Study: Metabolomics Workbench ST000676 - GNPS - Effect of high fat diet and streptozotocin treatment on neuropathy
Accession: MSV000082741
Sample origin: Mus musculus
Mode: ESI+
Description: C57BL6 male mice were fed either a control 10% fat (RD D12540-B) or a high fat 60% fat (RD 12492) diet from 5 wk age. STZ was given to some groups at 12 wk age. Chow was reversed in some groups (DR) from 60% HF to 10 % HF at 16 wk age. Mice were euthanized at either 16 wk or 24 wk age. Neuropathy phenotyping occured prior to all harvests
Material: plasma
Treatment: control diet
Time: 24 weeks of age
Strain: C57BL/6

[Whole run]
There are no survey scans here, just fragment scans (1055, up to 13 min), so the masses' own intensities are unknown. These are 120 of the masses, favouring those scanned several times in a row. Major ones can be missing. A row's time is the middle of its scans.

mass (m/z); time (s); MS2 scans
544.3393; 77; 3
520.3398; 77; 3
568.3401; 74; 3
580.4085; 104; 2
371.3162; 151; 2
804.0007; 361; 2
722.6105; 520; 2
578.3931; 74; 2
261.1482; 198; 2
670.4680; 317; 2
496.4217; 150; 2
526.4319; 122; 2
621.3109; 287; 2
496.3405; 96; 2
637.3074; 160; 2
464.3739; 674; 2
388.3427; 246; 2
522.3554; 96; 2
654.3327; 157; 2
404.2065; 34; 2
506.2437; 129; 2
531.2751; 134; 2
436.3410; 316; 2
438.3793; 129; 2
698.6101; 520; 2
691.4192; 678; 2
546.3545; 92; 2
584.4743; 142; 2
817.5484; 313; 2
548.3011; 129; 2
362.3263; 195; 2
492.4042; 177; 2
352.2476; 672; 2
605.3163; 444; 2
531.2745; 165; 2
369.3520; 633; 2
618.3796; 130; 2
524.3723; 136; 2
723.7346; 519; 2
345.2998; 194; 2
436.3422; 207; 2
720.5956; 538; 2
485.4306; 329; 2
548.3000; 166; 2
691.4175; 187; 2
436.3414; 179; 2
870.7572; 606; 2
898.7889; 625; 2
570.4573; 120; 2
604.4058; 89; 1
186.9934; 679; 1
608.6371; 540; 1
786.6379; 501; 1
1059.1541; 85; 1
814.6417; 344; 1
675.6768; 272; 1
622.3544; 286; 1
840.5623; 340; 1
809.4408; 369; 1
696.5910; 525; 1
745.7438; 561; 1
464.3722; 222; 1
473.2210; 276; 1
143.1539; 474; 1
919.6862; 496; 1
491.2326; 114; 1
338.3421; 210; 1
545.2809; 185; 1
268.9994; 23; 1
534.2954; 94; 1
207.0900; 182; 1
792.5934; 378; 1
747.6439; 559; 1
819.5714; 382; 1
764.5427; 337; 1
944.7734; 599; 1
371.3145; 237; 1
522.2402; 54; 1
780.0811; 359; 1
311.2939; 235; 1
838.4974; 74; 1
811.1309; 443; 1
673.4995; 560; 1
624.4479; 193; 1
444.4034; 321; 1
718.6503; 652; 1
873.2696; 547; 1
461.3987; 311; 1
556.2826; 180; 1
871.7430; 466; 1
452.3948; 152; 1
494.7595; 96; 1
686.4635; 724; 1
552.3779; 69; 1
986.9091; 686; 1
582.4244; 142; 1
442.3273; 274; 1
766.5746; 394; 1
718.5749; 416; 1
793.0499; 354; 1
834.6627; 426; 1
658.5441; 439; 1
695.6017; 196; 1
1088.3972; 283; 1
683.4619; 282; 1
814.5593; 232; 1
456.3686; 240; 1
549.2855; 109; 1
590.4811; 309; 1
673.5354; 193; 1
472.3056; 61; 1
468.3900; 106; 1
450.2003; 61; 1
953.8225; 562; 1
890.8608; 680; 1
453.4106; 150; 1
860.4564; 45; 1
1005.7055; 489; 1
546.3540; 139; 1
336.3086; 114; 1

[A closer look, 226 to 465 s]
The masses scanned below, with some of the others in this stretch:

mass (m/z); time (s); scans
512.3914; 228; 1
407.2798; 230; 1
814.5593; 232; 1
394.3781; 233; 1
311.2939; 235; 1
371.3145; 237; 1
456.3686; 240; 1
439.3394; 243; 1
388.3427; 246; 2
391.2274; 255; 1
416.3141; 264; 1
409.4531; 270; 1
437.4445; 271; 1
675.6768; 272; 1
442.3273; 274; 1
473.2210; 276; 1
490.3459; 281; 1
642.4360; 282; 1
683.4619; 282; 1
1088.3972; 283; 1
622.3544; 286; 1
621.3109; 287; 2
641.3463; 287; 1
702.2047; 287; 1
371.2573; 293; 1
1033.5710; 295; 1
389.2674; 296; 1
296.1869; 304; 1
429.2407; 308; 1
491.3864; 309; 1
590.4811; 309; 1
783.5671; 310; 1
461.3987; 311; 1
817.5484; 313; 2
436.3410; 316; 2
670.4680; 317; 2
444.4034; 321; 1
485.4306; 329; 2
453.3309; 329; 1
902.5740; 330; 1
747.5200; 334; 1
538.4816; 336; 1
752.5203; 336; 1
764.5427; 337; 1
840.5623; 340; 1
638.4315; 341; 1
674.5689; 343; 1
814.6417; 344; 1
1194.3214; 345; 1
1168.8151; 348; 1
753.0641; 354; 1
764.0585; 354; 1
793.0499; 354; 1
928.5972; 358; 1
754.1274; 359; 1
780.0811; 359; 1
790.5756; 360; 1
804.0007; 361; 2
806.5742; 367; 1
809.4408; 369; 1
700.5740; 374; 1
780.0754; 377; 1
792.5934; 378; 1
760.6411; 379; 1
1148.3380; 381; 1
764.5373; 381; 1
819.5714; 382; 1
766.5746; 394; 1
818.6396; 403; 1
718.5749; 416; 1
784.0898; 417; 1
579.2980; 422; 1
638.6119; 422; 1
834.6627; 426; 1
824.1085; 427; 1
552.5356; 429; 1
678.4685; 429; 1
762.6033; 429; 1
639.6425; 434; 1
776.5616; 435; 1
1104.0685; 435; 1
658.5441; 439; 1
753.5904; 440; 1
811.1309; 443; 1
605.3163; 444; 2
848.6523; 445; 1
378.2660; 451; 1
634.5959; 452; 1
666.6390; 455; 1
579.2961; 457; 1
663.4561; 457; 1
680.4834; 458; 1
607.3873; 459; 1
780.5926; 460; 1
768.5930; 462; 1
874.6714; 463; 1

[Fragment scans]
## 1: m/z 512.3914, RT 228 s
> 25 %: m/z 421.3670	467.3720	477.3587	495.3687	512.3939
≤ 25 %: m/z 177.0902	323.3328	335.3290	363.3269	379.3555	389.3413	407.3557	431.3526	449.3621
Ion formula probably C29H54NO6+. This scan alone may not settle the call. Confidence 0.52.
Peak assignments:
- 512.3939: precursor
- 495.3687: C29H51O6+ loss of NH3
- 477.3587: C29H49O5+ loss of H2O + NH3
- 467.3720: C28H51O5+ loss of CH3NO
- 449.3621: C28H49O4+ loss of CH5NO2
- 431.3526: C28H47O3+
- 421.3670: C27H49O3+ loss of C2H5NO3
- 389.3413: C26H45O2+
- 379.3555: C25H47O2+
- 363.3269: C24H43O2+
- 335.3290: C23H43O+
- 177.0902: C11H13O2+

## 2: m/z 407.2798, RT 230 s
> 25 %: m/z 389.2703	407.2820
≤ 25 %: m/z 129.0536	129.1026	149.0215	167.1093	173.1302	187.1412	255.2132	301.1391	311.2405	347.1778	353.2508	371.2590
Losses from the precursor: 2 H2O to 371.2590. Low-mass fragments fit 129.1026 C6H13N2O+. No formula scored well. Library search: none.

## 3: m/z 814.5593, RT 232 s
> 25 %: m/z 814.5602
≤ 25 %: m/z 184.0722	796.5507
Ion C44H81NO10P+, likely [M+H]+ of C44H80NO10P; structure open. Confidence 0.95. Likely class: Glycerophospholipids.
Peak assignments:
- 814.5602: precursor
- 796.5507: C44H79NO9P+ loss of H2O
- 184.0722: C5H15NO4P+

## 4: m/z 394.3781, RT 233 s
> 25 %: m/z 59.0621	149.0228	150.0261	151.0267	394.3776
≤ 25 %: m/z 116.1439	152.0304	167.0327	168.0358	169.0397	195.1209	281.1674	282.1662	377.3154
Low-mass fragments fit 116.1439 C7H18N+. No formula scored well. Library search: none.

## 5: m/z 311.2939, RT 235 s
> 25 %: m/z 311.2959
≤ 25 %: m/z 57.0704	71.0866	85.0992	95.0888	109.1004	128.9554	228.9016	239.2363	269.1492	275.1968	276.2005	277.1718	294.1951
Ion formula probably C20H39O2+.

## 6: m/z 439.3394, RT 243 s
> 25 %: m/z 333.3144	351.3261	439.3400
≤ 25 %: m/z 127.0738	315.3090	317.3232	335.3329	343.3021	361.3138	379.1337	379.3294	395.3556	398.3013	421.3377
Ion formula probably C26H47O5+. This scan alone may not settle the call. Confidence 0.59.
Peak assignments:
- 439.3400: precursor
- 351.3261: C23H43O2+ loss of C3H4O3
- 333.3144: C23H41O+
Structure candidates for C26H46O5 [M+H]+, most likely first:
- CCCCCCCCCCCCCCCCCC=C1CC(CO)(COC(C)=O)OC1=O 0.30
- none of these 0.70

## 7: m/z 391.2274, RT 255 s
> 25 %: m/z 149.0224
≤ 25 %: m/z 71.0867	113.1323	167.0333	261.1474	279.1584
Formula candidates: C19H36O6P+, score 0.17. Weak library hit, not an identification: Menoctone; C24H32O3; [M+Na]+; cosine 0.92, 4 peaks.

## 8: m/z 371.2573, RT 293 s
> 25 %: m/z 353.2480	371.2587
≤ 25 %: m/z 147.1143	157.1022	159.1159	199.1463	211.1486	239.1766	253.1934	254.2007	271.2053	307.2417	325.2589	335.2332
Composition C24H35O3+; not identified further. Confidence 1.00.
Peak assignments:
- 371.2587: precursor
- 353.2480: C24H33O2+ loss of H2O
- 307.2417: C23H31+ loss of CH2O2 + H2O
- 271.2053: C19H27O+
- 253.1934: C19H25+
- 211.1486: C16H19+
- 199.1463: C15H19+
- 159.1159: C12H15+

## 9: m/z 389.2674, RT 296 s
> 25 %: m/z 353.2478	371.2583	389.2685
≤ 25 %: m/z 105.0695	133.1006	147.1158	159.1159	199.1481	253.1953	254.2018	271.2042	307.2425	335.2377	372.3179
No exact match. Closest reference: 9-acetyl-17-hydroxy-10,14-dimethyl-20-oxahexacyclo[11.9.0.0<2,10>.0<4,9>.0<14, 19>.0<19,21>]docosane, CC(=O)C12CCCCC1CC1C3CC4OC45CC(O)CCC5(C)C3CCC12C ([M+H]+ 387.2894), shifted by +1.9793 (+O -CH2). Likely C24H36O4, observed as [M+H]+. The scaffold is a hypothesis.
Peak assignments:
- 389.2685: precursor
- 371.2583: C24H35O3+ loss of H2O
- 353.2478: C24H33O2+ loss of 2 H2O
- 335.2377: C24H31O+ loss of 3 H2O
- 307.2425: C23H31+
- 199.1481: C15H19+
- 159.1159: C12H15+
- 147.1158: C11H15+
- 133.1006: C10H13+
- 105.0695: C8H9+

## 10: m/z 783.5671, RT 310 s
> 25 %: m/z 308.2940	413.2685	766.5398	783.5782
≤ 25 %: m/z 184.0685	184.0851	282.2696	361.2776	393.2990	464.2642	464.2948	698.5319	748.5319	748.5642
Ion formula probably C43H80N2O8P+. Confidence 0.64.
Peak assignments:
- 766.5398: C43H77NO8P+ loss of NH3
- 748.5319: C43H75NO7P+ loss of H2O + NH3
- 464.2948: C26H43NO4P+
- 308.2940: C20H38NO+

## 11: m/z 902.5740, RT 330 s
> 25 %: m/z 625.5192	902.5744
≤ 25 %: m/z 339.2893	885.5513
Ion C47H85NO13P+, likely [M+NH4]+ of C47H81O13P; structure open. Confidence 0.82. Likely class: Glycerophospholipids.
Peak assignments:
- 902.5744: precursor
- 885.5513: C47H82O13P+ loss of NH3
- 339.2893: C21H39O3+

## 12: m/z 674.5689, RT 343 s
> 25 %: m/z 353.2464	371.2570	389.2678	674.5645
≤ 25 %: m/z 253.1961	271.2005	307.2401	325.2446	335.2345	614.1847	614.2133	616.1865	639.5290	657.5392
Losses from the precursor: NH3 to 657.5392, H2O + NH3 to 639.5290. No formula scored well. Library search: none.

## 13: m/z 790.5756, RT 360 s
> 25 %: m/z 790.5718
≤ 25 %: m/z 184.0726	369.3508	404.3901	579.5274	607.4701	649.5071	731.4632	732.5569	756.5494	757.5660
[M+H]+ of PC O-38:7, C46H80NO7P (rule-based lipid annotation). Sum composition; the individual chains are not resolved.
Peak assignments:
- 790.5718: precursor
- 404.3901: C27H50NO+
- 369.3508: C27H45+
- 184.0726: C5H15NO4P+

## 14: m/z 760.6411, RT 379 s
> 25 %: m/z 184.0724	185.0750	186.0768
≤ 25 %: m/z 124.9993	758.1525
Composition C43H88N2O6P+; not identified further. The selected precursor is its M+1 isotope peak.

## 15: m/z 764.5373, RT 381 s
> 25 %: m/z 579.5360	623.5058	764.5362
Composition C40H79NO10P+; not identified further. Confidence 1.00.
Peak assignments:
- 764.5362: precursor
- 579.5360: C37H71O4+

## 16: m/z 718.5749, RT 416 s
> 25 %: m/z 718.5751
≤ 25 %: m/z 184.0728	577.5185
Probably PC O-32:1, C40H80NO7P, as [M+H]+. Confidence 0.72.
Peak assignments:
- 718.5751: precursor
- 577.5185: C37H69O4+
- 184.0728: C5H15NO4P+

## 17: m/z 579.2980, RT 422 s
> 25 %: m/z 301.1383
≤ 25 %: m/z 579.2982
Ion formula probably C32H44NaO8+. This scan alone may not settle the call. Confidence 0.76.
Peak assignments:
- 579.2982: precursor
- 301.1383: C16H22NaO4+

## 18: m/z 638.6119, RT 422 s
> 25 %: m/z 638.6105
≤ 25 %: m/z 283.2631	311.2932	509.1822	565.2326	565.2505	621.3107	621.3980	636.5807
Ion formula probably C40H80NO4+. Confidence 0.62.
Peak assignments:
- 638.6105: precursor
- 311.2932: C20H39O2+
- 283.2631: C18H35O2+

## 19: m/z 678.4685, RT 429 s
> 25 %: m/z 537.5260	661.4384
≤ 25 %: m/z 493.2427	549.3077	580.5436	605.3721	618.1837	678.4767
Ion C37H69KNO7+; neutral C37H69NO7, RDBE 4; structure open.
Peak assignments:
- 678.4767: precursor
- 661.4384: C37H66KO7+ loss of NH3
- 537.5260: C35H69O3+

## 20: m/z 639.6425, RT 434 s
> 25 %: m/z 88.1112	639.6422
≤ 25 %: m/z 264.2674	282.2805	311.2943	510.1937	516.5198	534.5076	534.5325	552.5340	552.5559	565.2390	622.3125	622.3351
Low-mass fragments fit 88.1112 C5H14N+. Formula candidates: C40H83N2O3+, score 0.31. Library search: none.

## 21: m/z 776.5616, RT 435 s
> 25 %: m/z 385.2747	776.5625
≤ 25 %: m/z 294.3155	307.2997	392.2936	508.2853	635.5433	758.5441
A weak lead: PE O-40:7, C45H78NO7P, [M+H]+. Confidence 0.51.
Peak assignments:
- 776.5625: precursor
- 758.5441: C45H77NO6P+ loss of H2O
- 635.5433: C43H71O3+
- 385.2747: C25H37O3+
- 307.2997: C21H39O+

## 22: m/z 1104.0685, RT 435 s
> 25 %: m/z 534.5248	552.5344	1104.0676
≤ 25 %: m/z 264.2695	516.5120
Ion formula probably C70H139N2O6+. Some main peaks are unassigned, so the spectrum may be mixed.

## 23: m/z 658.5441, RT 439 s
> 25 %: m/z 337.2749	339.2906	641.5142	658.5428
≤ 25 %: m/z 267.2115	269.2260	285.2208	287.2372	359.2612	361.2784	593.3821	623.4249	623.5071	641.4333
Level 3: DG 38:6 | C41H68O5 | [M+NH4]+. Sum composition; the individual chains are not resolved.
Peak assignments:
- 658.5428: precursor
- 641.5142: C41H69O5+ loss of NH3
- 623.5071: C41H67O4+ loss of H2O + NH3
- 339.2906: C21H39O3+
- 337.2749: C21H37O3+
- 287.2372: C20H31O+
- 285.2208: C20H29O+
- 269.2260: C20H29+
- 267.2115: C20H27+

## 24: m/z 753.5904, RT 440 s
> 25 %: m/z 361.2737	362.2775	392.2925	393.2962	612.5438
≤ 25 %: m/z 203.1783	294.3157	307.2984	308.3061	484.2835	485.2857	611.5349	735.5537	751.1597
Formula candidates: C43H82N2O6P+, score 0.09. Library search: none.

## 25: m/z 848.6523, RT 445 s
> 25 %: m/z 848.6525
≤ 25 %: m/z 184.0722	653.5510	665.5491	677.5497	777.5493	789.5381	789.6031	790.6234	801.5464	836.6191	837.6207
Ion formula probably C50H91NO7P+. Confidence 0.65.
Peak assignments:
- 848.6525: precursor
- 677.5497: C38H78O7P+
- 184.0722: C5H15NO4P+

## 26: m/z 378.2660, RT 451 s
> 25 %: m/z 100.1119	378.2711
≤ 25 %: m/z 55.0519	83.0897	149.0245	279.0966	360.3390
Ion C22H36NO4+, likely [M+H]+ of C22H35NO4; structure open. Confidence 0.83.
Peak assignments:
- 100.1119: C6H14N+

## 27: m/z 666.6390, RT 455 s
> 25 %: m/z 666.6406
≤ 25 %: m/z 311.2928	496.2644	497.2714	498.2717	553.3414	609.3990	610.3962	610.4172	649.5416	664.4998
Ion formula probably C42H84NO4+. Confidence 0.66.
Peak assignments:
- 666.6406: precursor
- 311.2928: C20H39O2+
Structure candidates for C42H84NO4 [M]+, most likely first:
- dimethylbis[2-(octadecanoyloxy)ethyl]azanium, CCCCCCCCCCCCCCCCCC(=O)OCC[N+](C)(C)CCOC(=O)CCCCCCCCCCCCCCCCC 0.36
- none of these 0.64

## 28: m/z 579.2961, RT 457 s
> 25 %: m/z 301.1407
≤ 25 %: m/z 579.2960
Ion formula probably C32H44NaO8+. This scan alone may not settle the call. Confidence 0.83.

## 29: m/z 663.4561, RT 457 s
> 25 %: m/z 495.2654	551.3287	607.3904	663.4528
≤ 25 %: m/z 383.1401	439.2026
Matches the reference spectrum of Tris(2,4-di-tert-butylphenyl)phosphate. Formula C42H63O4P, ion [M+H]+, structure CC(C)(C)c1ccc(OP(=O)(Oc2ccc(C(C)(C)C)cc2C(C)(C)C)Oc2ccc(C(C)(C)C)cc2C(C)(C)C)c(C(C)(C)C)c1.
Peak assignments:
- 663.4528: precursor
- 607.3904: C38H56O4P+ loss of C4H8
- 551.3287: C34H48O4P+
- 495.2654: C30H40O4P+
- 439.2026: C26H32O4P+
- 383.1401: C22H24O4P+

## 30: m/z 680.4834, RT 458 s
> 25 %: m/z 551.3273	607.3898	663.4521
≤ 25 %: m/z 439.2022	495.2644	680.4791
Appears at about the same time as scan 29, and together they fit one molecule, C42H63O4P, as [M+H]+ there and [M+NH4]+ here. Tentatively Tris(2,4-di-tert-butylphenyl)phosphate, CC(C)(C)c1ccc(OP(=O)(Oc2ccc(C(C)(C)C)cc2C(C)(C)C)Oc2ccc(C(C)(C)C)cc2C(C)(C)C)c(C(C)(C)C)c1 (C42H63O4P, [M+NH4]+). Confidence 0.61.
Peak assignments:
- 680.4791: precursor
- 663.4521: C42H64O4P+ loss of NH3
- 607.3898: C38H56O4P+ loss of C4H11N
- 551.3273: C34H48O4P+
- 495.2644: C30H40O4P+
- 439.2022: C26H32O4P+
Structure candidates for C42H63O4P [M+NH4]+, most likely first:
- Tris(2,4-di-tert-butylphenyl)phosphate, CC(C)(C)c1ccc(OP(=O)(Oc2ccc(C(C)(C)C)cc2C(C)(C)C)Oc2ccc(C(C)(C)C)cc2C(C)(C)C)c(C(C)(C)C)c1 0.61
- tris(3,5-ditert-butylphenyl) phosphate, CC(C)(C)c1cc(OP(=O)(Oc2cc(C(C)(C)C)cc(C(C)(C)C)c2)Oc2cc(C(C)(C)C)cc(C(C)(C)C)c2)cc(C(C)(C)C)c1 0.04
- none of these 0.35

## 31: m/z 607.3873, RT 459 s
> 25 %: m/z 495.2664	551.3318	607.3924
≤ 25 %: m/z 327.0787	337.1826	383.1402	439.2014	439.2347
Ion C38H56O4P+, likely [M+H]+ of C38H55O4P; structure open. Confidence 0.86.
Peak assignments:
- 607.3924: precursor
- 495.2664: C30H40O4P+
- 439.2014: C26H32O4P+
- 383.1402: C22H24O4P+
Structure candidates for C38H55O4P [M+H]+, most likely first:
- CC(C)(C)c1ccc(OP(=O)(Oc2ccc(C(C)(C)C)cc2C(C)(C)C)Oc2ccc(C(C)(C)C)cc2C(C)(C)C)cc1 (in silico) 0.16
- (2-tert-butylphenyl) bis(2,4-ditert-butylphenyl) phosphate, CC(C)(C)c1ccc(OP(=O)(Oc2ccccc2C(C)(C)C)Oc2ccc(C(C)(C)C)cc2C(C)(C)C)c(C(C)(C)C)c1 0.04
- none of these 0.80

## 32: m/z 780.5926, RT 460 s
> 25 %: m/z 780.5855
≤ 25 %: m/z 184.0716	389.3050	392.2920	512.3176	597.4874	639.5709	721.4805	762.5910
A weak lead: PE O-40:5, C45H82NO7P, [M+H]+. Confidence 0.51.
Peak assignments:
- 780.5855: precursor
- 639.5709: C43H75O3+
- 389.3050: C25H41O3+

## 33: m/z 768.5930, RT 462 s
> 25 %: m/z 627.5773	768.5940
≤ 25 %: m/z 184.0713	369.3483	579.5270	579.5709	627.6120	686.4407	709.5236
Ion formula probably C44H83NO7P+.

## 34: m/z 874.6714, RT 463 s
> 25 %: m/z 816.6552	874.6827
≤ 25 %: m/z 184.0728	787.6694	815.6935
Ion C52H93NO7P+, likely [M+H]+ of C52H92NO7P; structure open. Confidence 0.82.
Peak assignments:
- 816.6552: C50H91NO5P+ loss of C2H2O2
- 787.6694: C50H92O4P+ loss of C2HNO3
- 184.0728: C5H15NO4P+

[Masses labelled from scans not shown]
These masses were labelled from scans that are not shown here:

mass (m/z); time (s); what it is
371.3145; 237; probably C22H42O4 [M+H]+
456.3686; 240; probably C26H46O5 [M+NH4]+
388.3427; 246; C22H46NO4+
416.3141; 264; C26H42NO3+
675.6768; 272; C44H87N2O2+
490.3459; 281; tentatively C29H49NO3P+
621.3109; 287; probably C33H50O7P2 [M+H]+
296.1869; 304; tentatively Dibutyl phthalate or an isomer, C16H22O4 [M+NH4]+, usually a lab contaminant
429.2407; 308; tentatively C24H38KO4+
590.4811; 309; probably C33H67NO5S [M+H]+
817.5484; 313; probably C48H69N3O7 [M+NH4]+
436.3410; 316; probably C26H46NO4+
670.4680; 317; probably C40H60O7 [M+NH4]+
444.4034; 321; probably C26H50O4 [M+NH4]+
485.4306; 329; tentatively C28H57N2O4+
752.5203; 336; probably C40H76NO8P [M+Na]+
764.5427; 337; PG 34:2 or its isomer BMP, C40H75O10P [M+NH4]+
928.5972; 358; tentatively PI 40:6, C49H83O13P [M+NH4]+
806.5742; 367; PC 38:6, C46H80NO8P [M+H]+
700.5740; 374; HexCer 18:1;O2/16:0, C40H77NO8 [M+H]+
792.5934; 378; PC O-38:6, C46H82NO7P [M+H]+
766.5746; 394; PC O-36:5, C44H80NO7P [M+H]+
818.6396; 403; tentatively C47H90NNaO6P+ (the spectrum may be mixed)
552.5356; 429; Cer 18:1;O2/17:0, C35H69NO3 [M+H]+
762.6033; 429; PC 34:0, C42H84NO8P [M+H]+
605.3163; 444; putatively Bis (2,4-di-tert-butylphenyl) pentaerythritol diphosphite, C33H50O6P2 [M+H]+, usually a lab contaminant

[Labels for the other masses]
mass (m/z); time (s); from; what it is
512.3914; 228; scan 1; tentatively C29H54NO6+
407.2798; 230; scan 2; unknown
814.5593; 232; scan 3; probably C44H80NO10P [M+H]+
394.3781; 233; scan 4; unknown
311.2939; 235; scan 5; tentatively C20H39O2+
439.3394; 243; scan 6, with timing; probably [M+H]+ of the molecule that gives 456.3686 (C26H46O5)
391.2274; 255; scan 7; unknown
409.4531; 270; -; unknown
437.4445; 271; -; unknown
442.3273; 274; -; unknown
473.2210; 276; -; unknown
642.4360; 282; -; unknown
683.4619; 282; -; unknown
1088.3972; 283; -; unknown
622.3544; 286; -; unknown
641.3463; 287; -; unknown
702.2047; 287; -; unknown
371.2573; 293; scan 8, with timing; probably [M+H-H2O]+ of the molecule that gives 389.2674 (C24H36O4)
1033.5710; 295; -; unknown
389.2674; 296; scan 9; probably C24H36O4 [M+H]+
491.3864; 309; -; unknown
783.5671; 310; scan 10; tentatively C43H80N2O8P+
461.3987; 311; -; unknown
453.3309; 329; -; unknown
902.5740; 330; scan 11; probably C47H81O13P [M+NH4]+
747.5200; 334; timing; probably [M+H]+ of the molecule that gives 764.5427 (PG 34:2 or its isomer BMP)
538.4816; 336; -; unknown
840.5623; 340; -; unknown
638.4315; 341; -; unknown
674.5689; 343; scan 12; unknown
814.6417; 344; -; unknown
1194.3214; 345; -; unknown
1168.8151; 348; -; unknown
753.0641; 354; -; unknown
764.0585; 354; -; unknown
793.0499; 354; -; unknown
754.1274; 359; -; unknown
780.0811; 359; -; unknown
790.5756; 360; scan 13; PC O-38:7, C46H80NO7P [M+H]+
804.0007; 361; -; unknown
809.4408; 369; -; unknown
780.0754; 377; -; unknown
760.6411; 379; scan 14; perhaps an isotope peak of C43H88N2O6P+
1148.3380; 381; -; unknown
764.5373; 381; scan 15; C40H79NO10P+
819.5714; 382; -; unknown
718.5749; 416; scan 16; likely PC O-32:1, C40H80NO7P [M+H]+
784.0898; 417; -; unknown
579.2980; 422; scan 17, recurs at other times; tentatively C32H44NaO8+ (perhaps background, or a peak's tail)
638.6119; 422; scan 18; tentatively C40H80NO4+
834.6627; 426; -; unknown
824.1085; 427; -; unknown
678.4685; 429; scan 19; C37H69KNO7+
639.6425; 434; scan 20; unknown
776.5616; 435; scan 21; tentatively PE O-40:7, C45H78NO7P [M+H]+
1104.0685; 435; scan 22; tentatively C70H139N2O6+ (the spectrum may be mixed)
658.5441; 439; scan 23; DG 38:6, C41H68O5 [M+NH4]+
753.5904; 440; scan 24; unknown
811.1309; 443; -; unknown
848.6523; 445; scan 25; tentatively C50H91NO7P+
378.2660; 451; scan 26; probably C22H35NO4 [M+H]+
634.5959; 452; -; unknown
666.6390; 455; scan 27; tentatively C42H84NO4+
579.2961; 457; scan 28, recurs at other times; tentatively C32H44NaO8+ (perhaps background, or a peak's tail)
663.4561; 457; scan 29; putatively Tris(2,4-di-tert-butylphenyl)phosphate, C42H63O4P [M+H]+, usually a lab contaminant
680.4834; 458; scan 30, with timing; probably [M+NH4]+ of the molecule that gives 663.4561 (putatively Tris(2,4-di-tert-butylphenyl)phosphate), usually a lab contaminant
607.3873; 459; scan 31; probably C38H55O4P [M+H]+
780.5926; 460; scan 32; tentatively PE O-40:5, C45H82NO7P [M+H]+
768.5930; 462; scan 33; tentatively C44H83NO7P+
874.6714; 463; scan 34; probably C52H92NO7P [M+H]+

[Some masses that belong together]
- At 240 s, 2 masses probably come from one molecule, C26H46O5: 456.3686 [M+NH4]+ and 439.3394 [M+H]+.
- At 296 s, 2 masses probably come from one molecule, C24H36O4: 389.2674 [M+H]+ and 371.2573 [M+H-H2O]+.
- At 337 s, 2 masses probably come from one molecule, PG 34:2 or its isomer BMP (C40H75O10P): 764.5427 [M+NH4]+ and 747.5200 [M+H]+.
- At 457 s, 2 masses probably come from one molecule, putatively Tris(2,4-di-tert-butylphenyl)phosphate (C42H63O4P), usually a lab contaminant: 663.4561 [M+H]+ and 680.4834 [M+NH4]+.